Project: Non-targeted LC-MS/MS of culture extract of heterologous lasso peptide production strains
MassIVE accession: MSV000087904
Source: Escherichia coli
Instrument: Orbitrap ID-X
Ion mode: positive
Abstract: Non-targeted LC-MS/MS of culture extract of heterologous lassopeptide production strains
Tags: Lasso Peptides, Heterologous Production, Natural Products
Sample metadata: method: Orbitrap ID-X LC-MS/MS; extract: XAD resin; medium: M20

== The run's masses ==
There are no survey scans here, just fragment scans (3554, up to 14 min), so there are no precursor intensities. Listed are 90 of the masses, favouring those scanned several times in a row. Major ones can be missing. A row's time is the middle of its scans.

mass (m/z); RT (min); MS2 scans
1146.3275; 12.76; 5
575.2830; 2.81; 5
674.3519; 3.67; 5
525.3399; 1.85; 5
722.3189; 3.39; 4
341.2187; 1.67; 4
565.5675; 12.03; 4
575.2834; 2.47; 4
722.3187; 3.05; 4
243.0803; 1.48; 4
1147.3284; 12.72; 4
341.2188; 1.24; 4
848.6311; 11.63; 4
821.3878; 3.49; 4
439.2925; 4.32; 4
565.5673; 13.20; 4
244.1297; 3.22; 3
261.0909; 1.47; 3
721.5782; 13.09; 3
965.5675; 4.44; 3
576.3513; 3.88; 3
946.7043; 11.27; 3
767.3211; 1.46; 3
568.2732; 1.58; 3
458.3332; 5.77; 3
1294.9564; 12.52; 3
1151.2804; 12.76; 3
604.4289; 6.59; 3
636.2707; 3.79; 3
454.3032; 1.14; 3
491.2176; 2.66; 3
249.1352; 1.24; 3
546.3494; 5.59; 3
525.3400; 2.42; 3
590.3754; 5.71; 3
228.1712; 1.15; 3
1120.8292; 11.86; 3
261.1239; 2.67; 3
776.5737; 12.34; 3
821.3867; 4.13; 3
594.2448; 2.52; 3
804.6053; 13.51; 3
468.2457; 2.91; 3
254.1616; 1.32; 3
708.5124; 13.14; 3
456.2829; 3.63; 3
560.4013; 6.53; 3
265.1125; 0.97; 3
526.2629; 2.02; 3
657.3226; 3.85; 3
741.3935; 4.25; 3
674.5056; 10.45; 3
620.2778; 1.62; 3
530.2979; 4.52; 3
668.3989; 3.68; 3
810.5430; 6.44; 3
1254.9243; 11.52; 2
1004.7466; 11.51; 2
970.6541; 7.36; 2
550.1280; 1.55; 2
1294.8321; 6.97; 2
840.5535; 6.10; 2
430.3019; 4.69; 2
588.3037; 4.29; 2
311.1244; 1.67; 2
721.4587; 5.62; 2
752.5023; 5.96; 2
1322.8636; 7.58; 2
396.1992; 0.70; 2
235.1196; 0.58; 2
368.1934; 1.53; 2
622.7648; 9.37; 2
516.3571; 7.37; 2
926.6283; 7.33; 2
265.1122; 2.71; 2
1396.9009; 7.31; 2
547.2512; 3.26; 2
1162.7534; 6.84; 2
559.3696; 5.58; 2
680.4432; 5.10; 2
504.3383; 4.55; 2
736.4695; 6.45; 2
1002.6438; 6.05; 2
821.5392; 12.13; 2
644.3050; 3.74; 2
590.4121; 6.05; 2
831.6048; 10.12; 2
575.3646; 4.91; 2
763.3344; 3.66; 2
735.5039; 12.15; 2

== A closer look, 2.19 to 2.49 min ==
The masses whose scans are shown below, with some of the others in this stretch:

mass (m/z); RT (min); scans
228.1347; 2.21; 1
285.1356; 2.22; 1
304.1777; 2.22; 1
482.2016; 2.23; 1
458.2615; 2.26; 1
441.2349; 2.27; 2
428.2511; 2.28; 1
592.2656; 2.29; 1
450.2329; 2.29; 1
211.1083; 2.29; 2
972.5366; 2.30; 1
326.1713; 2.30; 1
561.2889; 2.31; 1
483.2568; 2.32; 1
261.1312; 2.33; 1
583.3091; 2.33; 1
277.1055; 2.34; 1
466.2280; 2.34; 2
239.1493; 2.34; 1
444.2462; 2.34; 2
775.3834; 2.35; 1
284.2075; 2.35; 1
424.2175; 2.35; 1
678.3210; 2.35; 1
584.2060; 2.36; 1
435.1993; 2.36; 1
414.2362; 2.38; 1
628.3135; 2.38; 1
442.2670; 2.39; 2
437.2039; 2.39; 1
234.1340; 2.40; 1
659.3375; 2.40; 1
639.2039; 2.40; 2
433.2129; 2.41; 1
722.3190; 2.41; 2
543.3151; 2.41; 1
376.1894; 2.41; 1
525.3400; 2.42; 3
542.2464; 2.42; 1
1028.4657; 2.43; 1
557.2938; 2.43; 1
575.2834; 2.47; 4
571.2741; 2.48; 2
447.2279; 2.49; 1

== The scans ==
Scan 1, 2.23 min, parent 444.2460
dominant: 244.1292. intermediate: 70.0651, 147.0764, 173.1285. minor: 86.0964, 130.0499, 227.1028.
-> Ion C19H34N5O7+, likely [M+H]+ of C19H33N5O7; structure open. Confidence 0.96.
Peak assignments:
70.0651 C4H8N+
130.0499 C5H8NO3+
147.0764 C5H11N2O3+
173.1285 C8H17N2O2+
227.1028 C10H15N2O4+
244.1292 C10H18N3O4+

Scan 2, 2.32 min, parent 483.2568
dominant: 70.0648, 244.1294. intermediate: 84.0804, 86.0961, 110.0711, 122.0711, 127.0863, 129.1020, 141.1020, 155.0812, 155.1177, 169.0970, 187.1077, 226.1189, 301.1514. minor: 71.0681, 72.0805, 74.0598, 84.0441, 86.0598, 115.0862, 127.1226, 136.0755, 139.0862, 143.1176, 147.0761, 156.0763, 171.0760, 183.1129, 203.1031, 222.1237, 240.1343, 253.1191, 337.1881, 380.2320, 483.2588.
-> Ion C21H35N6O7+, likely [M+H]+ of C21H34N6O7; structure open. Confidence 0.82.
Peak assignments:
70.0648 C4H8N+
72.0805 C4H10N+
84.0441 C4H6NO+
84.0804 C5H10N+
86.0598 C4H8NO+
86.0961 C5H12N+
110.0711 C5H8N3+
122.0711 C6H8N3+
127.0863 C6H11N2O+
127.1226 C7H15N2+
129.1020 C6H13N2O+
141.1020 C7H13N2O+
155.0812 C7H11N2O2+
155.1177 C8H15N2O+
169.0970 C8H13N2O2+
183.1129 C9H15N2O2+
187.1077 C8H15N2O3+
222.1237 C11H16N3O2+
226.1189 C10H16N3O3+
240.1343 C11H18N3O3+
244.1294 C10H18N3O4+
301.1514 C12H21N4O5+
337.1881 C16H25N4O4+
483.2588 C21H35N6O7+ (precursor)

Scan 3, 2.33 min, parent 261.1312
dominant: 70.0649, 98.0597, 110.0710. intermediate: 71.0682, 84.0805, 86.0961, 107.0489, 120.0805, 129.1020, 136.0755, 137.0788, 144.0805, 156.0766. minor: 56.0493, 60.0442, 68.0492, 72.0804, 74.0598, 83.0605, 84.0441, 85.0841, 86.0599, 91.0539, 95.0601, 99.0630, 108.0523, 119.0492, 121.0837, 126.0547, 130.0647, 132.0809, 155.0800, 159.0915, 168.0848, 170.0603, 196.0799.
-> Formula candidates: C8H17N6O4+, score 0.28. By mass alone: 156.0766 C6H10N3O2+, 136.0755 C8H10NO+, 132.0809 C9H10N+, 129.1020 C6H13N2O+, 126.0547 C6H8NO2+, 120.0805 C8H10N+, 110.0710 C5H8N3+, 107.0489 C7H7O+, 98.0597 C5H8NO+, 91.0539 C7H7+, 86.0961 C5H12N+, 84.0805 C5H10N+, 84.0441 C4H6NO+, 72.0804 C4H10N+, 70.0649 C4H8N+, 56.0493 C3H6N+.

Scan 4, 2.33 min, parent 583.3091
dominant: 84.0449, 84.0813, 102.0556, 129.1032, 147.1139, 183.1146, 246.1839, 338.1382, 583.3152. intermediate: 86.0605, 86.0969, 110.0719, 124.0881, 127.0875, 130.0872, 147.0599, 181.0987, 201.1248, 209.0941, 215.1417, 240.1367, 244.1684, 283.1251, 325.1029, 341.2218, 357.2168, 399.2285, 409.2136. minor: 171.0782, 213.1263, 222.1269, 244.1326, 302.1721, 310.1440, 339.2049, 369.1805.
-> By mass alone: 102.0556 C4H8NO2+, 86.0969 C5H12N+, 86.0605 C4H8NO+, 84.0813 C5H10N+, 84.0449 C4H6NO+.

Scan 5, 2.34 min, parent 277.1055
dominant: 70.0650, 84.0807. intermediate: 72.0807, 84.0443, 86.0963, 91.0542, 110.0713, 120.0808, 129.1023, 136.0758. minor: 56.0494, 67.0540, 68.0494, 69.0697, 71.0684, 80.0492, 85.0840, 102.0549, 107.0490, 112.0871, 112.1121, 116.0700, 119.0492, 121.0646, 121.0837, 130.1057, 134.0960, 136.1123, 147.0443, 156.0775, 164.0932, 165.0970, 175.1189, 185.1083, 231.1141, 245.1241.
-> By mass alone: 164.0932 C7H10N5+, 136.0758 C8H10NO+, 129.1023 C6H13N2O+, 120.0808 C8H10N+, 112.1121 C7H14N+, 110.0713 C5H8N3+, 102.0549 C4H8NO2+, 91.0542 C7H7+, 86.0963 C5H12N+, 84.0807 C5H10N+, 84.0443 C4H6NO+, 80.0492 C5H6N+, 72.0807 C4H10N+, 70.0650 C4H8N+, 69.0697 C5H9+, 56.0494 C3H6N+.

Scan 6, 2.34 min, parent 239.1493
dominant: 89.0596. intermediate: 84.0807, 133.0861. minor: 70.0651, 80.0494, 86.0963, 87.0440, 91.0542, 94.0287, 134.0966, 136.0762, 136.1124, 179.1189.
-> By mass alone: 134.0966 C9H12N+, 89.0596 C4H9O2+, 84.0807 C5H10N+, 70.0651 C4H8N+.

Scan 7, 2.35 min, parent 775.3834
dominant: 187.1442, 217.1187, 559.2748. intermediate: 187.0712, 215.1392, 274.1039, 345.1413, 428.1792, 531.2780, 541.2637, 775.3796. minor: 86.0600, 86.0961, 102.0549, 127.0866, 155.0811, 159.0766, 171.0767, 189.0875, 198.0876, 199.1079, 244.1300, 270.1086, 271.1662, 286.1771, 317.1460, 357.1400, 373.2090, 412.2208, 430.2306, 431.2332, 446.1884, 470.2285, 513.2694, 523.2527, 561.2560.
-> By mass alone: 171.0767 C7H11N2O3+, 159.0766 C6H11N2O3+, 127.0866 C6H11N2O+, 86.0961 C5H12N+.

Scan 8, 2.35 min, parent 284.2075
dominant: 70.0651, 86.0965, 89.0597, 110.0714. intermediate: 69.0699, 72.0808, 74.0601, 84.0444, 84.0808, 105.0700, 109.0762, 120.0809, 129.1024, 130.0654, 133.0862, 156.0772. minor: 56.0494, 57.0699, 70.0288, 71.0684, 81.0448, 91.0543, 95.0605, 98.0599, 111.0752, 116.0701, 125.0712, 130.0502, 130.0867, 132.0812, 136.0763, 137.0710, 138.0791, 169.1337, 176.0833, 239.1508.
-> Best ion formula, uncertain: C12H30NO6+. A better scan would help confirm this. Confidence 0.80.
Peak assignments:
69.0699 C5H9+
89.0597 C4H9O2+
91.0543 C7H7+
105.0700 C8H9+

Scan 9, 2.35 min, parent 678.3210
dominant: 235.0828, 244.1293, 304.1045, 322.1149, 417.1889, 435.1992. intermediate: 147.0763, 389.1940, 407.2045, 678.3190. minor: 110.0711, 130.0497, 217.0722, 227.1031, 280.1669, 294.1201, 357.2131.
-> Best ion formula, uncertain: C29H44N9O10+. Confidence 0.85.
Peak assignments:
130.0497 C5H8NO3+
147.0763 C5H11N2O3+
217.0722 C10H9N4O2+
227.1031 C10H15N2O4+
235.0828 C10H11N4O3+
244.1293 C10H18N3O4+
322.1149 C13H16N5O5+
389.1940 C18H25N6O4+
407.2045 C18H27N6O5+
417.1889 C19H25N6O5+
678.3190 C29H44N9O10+ (precursor)

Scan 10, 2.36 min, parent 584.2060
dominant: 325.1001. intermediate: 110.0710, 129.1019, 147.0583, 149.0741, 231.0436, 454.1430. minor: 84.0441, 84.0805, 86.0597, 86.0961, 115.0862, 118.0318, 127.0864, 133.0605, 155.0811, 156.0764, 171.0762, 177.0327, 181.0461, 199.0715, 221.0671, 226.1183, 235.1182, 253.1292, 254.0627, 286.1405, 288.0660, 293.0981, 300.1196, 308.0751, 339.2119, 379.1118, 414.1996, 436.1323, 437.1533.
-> Ion C21H38N5O10S2+, likely [M+H]+ of C21H37N5O10S2; structure open. A better scan would help confirm this. Confidence 0.85.
Ranked candidates for C21H37N5O10S2 [M+H]+:
CC(C)(CO)C(O)C(=O)NCCC(=O)NCCSSCC(NC(=O)CCC(N)C(=O)O)C(=O)NCC(=O)O (in silico), p=16%
other, p=84%
Peak assignments:
84.0441 C4H6NO+
84.0805 C5H10N+
86.0597 C4H8NO+
86.0961 C5H12N+
110.0710 C5H8N3+
115.0862 C5H11N2O+
118.0318 C4H8NOS+
127.0864 C6H11N2O+
129.1019 C6H13N2O+
133.0605 C4H9N2O3+
147.0583 C5H11N2OS+
149.0741 C5H13N2OS+
156.0764 C6H10N3O2+
171.0762 C7H11N2O3+
199.0715 C8H11N2O4+
226.1183 C10H16N3O3+
339.2119 C14H31N2O7+
437.1533 C16H29N4O6S2+
454.1430 C15H28N5O7S2+

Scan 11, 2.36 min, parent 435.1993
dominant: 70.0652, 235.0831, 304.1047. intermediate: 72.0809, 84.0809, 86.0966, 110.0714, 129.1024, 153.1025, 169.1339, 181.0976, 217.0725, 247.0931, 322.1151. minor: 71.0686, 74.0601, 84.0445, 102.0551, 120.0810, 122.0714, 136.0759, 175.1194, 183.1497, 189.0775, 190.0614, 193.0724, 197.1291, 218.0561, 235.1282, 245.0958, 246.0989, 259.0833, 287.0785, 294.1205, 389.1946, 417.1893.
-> Formula candidates: C19H27N6O6+, score 0.78. Top candidate: [M+H]+ of C19H26N6O6. Assuming C19H27N6O6+: peaks explained: 417.1893 C19H25N6O5+, 322.1151 C13H16N5O5+, 304.1047 C13H14N5O4+, 294.1205 C12H16N5O4+, 246.0989 C11H12N5O2+, 235.0831 C10H11N4O3+, 217.0725 C10H9N4O2+, 197.1291 C10H17N2O2+, 193.0724 C8H9N4O2+, 190.0614 C9H8N3O2+, 181.0976 C9H13N2O2+, 175.1194 C6H15N4O2+, 169.1339 C9H17N2O+, 153.1025 C8H13N2O+, 129.1024 C6H13N2O+, 120.0810 C8H10N+, 110.0714 C5H8N3+, 86.0966 C5H12N+, 84.0809 C5H10N+, 84.0445 C4H6NO+, 74.0601 C3H8NO+, 72.0809 C4H10N+, 70.0652 C4H8N+.

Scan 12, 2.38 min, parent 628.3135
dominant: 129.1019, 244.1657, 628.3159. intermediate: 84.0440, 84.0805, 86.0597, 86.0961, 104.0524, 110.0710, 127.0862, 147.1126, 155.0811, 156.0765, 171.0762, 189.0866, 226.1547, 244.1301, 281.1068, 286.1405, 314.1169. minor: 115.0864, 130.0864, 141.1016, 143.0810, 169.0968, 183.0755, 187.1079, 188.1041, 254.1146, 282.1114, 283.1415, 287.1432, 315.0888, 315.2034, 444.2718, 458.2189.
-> Ion C27H46N7O8S+, likely [M+H]+ of C27H45N7O8S; structure open. A better scan would help confirm this. Confidence 0.83.
Ranked candidates for C27H45N7O8S [M+H]+:
CSCCC(NC(=O)C(C)NC(=O)C1CCC(=O)N1)C(=O)NC(C)C(=O)N1CCCC1C(=O)NC(CCCCN)C(=O)O (in silico), p=16%
other, p=84%
Peak assignments:
84.0440 C4H6NO+
84.0805 C5H10N+
86.0597 C4H8NO+
86.0961 C5H12N+
104.0524 C4H10NS+
110.0710 C5H8N3+
115.0864 C5H11N2O+
127.0862 C6H11N2O+
129.1019 C6H13N2O+
130.0864 C6H12NO2+
141.1016 C7H13N2O+
143.0810 C6H11N2O2+
147.1126 C6H15N2O2+
155.0811 C7H11N2O2+
156.0765 C6H10N3O2+
169.0968 C8H13N2O2+
171.0762 C7H11N2O3+
187.1079 C8H15N2O3+
189.0866 C7H13N2O4+
226.1547 C11H20N3O2+
244.1657 C11H22N3O3+
315.2034 C14H27N4O4+
628.3159 C27H46N7O8S+ (precursor)

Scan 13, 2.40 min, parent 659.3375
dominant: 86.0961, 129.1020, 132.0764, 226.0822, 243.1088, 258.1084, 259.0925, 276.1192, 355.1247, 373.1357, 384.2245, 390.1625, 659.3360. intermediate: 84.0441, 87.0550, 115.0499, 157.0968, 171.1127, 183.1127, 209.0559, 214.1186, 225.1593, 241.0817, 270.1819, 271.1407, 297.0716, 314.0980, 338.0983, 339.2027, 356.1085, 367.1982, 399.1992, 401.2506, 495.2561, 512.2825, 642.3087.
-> Ion C27H47N8O11+, likely [M+H]+ of C27H46N8O11; structure open. Confidence 0.87.
Ranked candidates for C27H46N8O11 [M+H]+:
CCC(C)C(N)C(=O)NCC(=O)NC(C(=O)NC(CC(N)=O)C(=O)NC(CCC(N)=O)C(=O)NC(CCC(=O)O)C(=O)O)C(C)C (in silico), p=16%
other, p=84%
Peak assignments:
84.0441 C4H6NO+
86.0961 C5H12N+
87.0550 C3H7N2O+
115.0499 C4H7N2O2+
129.1020 C6H13N2O+
132.0764 C4H10N3O2+
157.0968 C7H13N2O2+
171.1127 C8H15N2O2+
183.1127 C9H15N2O2+
209.0559 C9H9N2O4+
214.1186 C9H16N3O3+
225.1593 C12H21N2O2+
226.0822 C9H12N3O4+
241.0817 C10H13N2O5+
243.1088 C9H15N4O4+
258.1084 C10H16N3O5+
259.0925 C10H15N2O6+
270.1819 C13H24N3O3+
276.1192 C10H18N3O6+
297.0716 C12H13N2O7+
314.0980 C12H16N3O7+
338.0983 C14H16N3O7+
367.1982 C17H27N4O5+
373.1357 C14H21N4O8+
390.1625 C14H24N5O8+
399.1992 C16H27N6O6+
642.3087 C27H44N7O11+
659.3360 C27H47N8O11+ (precursor)

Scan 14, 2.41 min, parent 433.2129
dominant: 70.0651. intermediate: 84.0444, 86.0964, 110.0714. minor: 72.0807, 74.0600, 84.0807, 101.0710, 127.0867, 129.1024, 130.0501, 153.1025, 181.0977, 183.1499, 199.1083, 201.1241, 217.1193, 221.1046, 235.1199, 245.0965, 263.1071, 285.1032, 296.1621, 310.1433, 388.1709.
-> Ion C18H33N4O6S+, likely [M+H]+ of C18H32N4O6S; structure open. Confidence 0.84.
Peak assignments:
70.0651 C4H8N+
72.0807 C4H10N+
84.0444 C4H6NO+
84.0807 C5H10N+
86.0964 C5H12N+
101.0710 C4H9N2O+
110.0714 C5H8N3+
181.0977 C9H13N2O2+
217.1193 C9H17N2O4+
245.0965 C10H17N2O3S+

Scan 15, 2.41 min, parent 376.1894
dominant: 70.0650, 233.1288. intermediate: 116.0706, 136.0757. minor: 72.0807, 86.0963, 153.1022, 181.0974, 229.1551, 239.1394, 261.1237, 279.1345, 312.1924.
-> Ion C16H30N3O5S+, likely [M+H]+ of C16H29N3O5S; structure open. Confidence 0.73.
Peak assignments:
70.0650 C4H8N+
116.0706 C5H10NO2+
136.0757 C8H10NO+
233.1288 C13H17N2O2+
261.1237 C14H17N2O3+
279.1345 C14H19N2O4+

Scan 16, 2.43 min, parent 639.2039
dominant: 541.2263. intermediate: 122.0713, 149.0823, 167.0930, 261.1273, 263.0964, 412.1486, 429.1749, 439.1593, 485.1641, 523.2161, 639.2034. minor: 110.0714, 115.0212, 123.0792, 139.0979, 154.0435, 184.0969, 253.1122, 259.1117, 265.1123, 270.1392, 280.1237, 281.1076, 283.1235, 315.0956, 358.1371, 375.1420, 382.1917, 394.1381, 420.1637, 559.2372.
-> Mass differences fit H3PO4 to 541.2263. By mass alone: 167.0930 C7H11N4O+, 149.0823 C7H9N4+, 122.0713 C6H8N3+.

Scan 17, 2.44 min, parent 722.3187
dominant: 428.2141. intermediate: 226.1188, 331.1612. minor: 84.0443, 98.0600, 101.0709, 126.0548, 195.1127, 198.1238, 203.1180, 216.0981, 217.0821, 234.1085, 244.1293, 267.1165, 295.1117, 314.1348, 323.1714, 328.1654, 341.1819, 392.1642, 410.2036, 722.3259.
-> Best ion formula, uncertain: C32H48N7O10S+. Confidence 0.67.
Ranked candidates for C32H47N7O10S [M+H]+:
CS(=O)CCC(N)C(=O)NC(Cc1ccccc1)C(=O)N1CCCC1C(=O)N1CCCC1C(=O)NC(CCC(N)=O)C(=O)NC(CO)C(=O)O (in silico), p=10%
other, p=90%
Peak assignments:
216.0981 C8H14N3O4+
217.0821 C8H13N2O5+
226.1188 C10H16N3O3+
428.2141 C18H30N5O7+
722.3259 C32H48N7O10S+ (precursor)

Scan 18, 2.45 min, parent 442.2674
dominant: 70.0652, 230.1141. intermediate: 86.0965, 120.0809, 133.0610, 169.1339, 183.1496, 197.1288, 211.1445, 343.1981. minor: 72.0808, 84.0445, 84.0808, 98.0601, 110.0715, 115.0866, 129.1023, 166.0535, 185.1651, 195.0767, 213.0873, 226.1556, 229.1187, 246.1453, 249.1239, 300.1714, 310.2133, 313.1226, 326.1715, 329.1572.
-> Ion C20H36N5O6+, likely [M+H]+ of C20H35N5O6; structure open. Confidence 0.98.
Peak assignments:
70.0652 C4H8N+
72.0808 C4H10N+
84.0808 C5H10N+
86.0965 C5H12N+
120.0809 C8H10N+
129.1023 C6H13N2O+
133.0610 C4H9N2O3+
169.1339 C9H17N2O+
183.1496 C10H19N2O+
185.1651 C10H21N2O+
195.0767 C9H11N2O3+
197.1288 C10H17N2O2+
211.1445 C11H19N2O2+
213.0873 C9H13N2O4+
230.1141 C9H16N3O4+
246.1453 C10H20N3O4+
300.1714 C17H22N3O2+
310.2133 C16H28N3O3+
343.1981 C15H27N4O5+

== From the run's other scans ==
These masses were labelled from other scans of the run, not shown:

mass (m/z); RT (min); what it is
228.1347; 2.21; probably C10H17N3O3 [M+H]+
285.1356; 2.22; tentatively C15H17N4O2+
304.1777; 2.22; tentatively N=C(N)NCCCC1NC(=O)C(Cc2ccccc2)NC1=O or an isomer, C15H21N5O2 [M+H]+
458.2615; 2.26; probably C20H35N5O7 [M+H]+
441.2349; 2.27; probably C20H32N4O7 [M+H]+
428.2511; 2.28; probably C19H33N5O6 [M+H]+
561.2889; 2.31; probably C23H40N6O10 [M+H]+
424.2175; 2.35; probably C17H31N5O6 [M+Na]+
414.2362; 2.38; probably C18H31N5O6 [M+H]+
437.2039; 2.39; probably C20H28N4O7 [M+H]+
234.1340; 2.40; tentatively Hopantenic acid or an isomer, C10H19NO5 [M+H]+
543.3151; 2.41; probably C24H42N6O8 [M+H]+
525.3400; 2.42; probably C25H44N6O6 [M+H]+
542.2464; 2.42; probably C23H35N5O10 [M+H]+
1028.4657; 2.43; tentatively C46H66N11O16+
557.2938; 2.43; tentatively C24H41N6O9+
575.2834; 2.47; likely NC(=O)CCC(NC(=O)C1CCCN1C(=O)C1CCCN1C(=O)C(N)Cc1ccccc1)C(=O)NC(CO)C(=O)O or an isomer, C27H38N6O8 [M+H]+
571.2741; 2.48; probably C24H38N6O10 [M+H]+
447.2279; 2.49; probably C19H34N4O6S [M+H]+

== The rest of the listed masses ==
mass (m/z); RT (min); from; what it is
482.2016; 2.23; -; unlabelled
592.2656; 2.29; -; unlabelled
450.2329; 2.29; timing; probably [M+Na]+ of the molecule that gives 428.2511 (C19H33N5O6)
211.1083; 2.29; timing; probably [M+H-NH3]+ of the molecule that gives 228.1347 (C10H17N3O3)
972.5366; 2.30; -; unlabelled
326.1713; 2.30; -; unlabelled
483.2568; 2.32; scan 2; probably C21H34N6O7 [M+H]+
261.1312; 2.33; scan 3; unlabelled
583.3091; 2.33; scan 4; unlabelled
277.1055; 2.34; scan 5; unlabelled
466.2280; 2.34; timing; probably [M+Na]+ of the molecule that gives 444.2462 (C19H33N5O7)
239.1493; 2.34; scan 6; unlabelled
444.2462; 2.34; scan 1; probably C19H33N5O7 [M+H]+
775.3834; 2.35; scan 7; unlabelled
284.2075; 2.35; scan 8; tentatively C12H30NO6+
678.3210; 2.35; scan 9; tentatively C29H44N9O10+
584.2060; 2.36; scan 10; probably C21H37N5O10S2 [M+H]+
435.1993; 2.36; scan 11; unlabelled
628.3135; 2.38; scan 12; probably C27H45N7O8S [M+H]+
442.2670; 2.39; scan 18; probably C20H35N5O6 [M+H]+
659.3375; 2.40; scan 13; probably C27H46N8O11 [M+H]+
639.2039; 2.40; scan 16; unlabelled
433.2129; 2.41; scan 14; probably C18H32N4O6S [M+H]+
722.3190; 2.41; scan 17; tentatively C32H48N7O10S+
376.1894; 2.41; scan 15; probably C16H29N3O5S [M+H]+

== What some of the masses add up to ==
- At 2.21 min, 2 masses probably come from one molecule, C10H17N3O3: 228.1347 [M+H]+ and 211.1083 [M+H-NH3]+.
- At 2.28 min, 2 masses probably come from one molecule, C19H33N5O6: 428.2511 [M+H]+ and 450.2329 [M+Na]+.
- At 2.34 min, 2 masses probably come from one molecule, C19H33N5O7: 444.2462 [M+H]+ and 466.2280 [M+Na]+.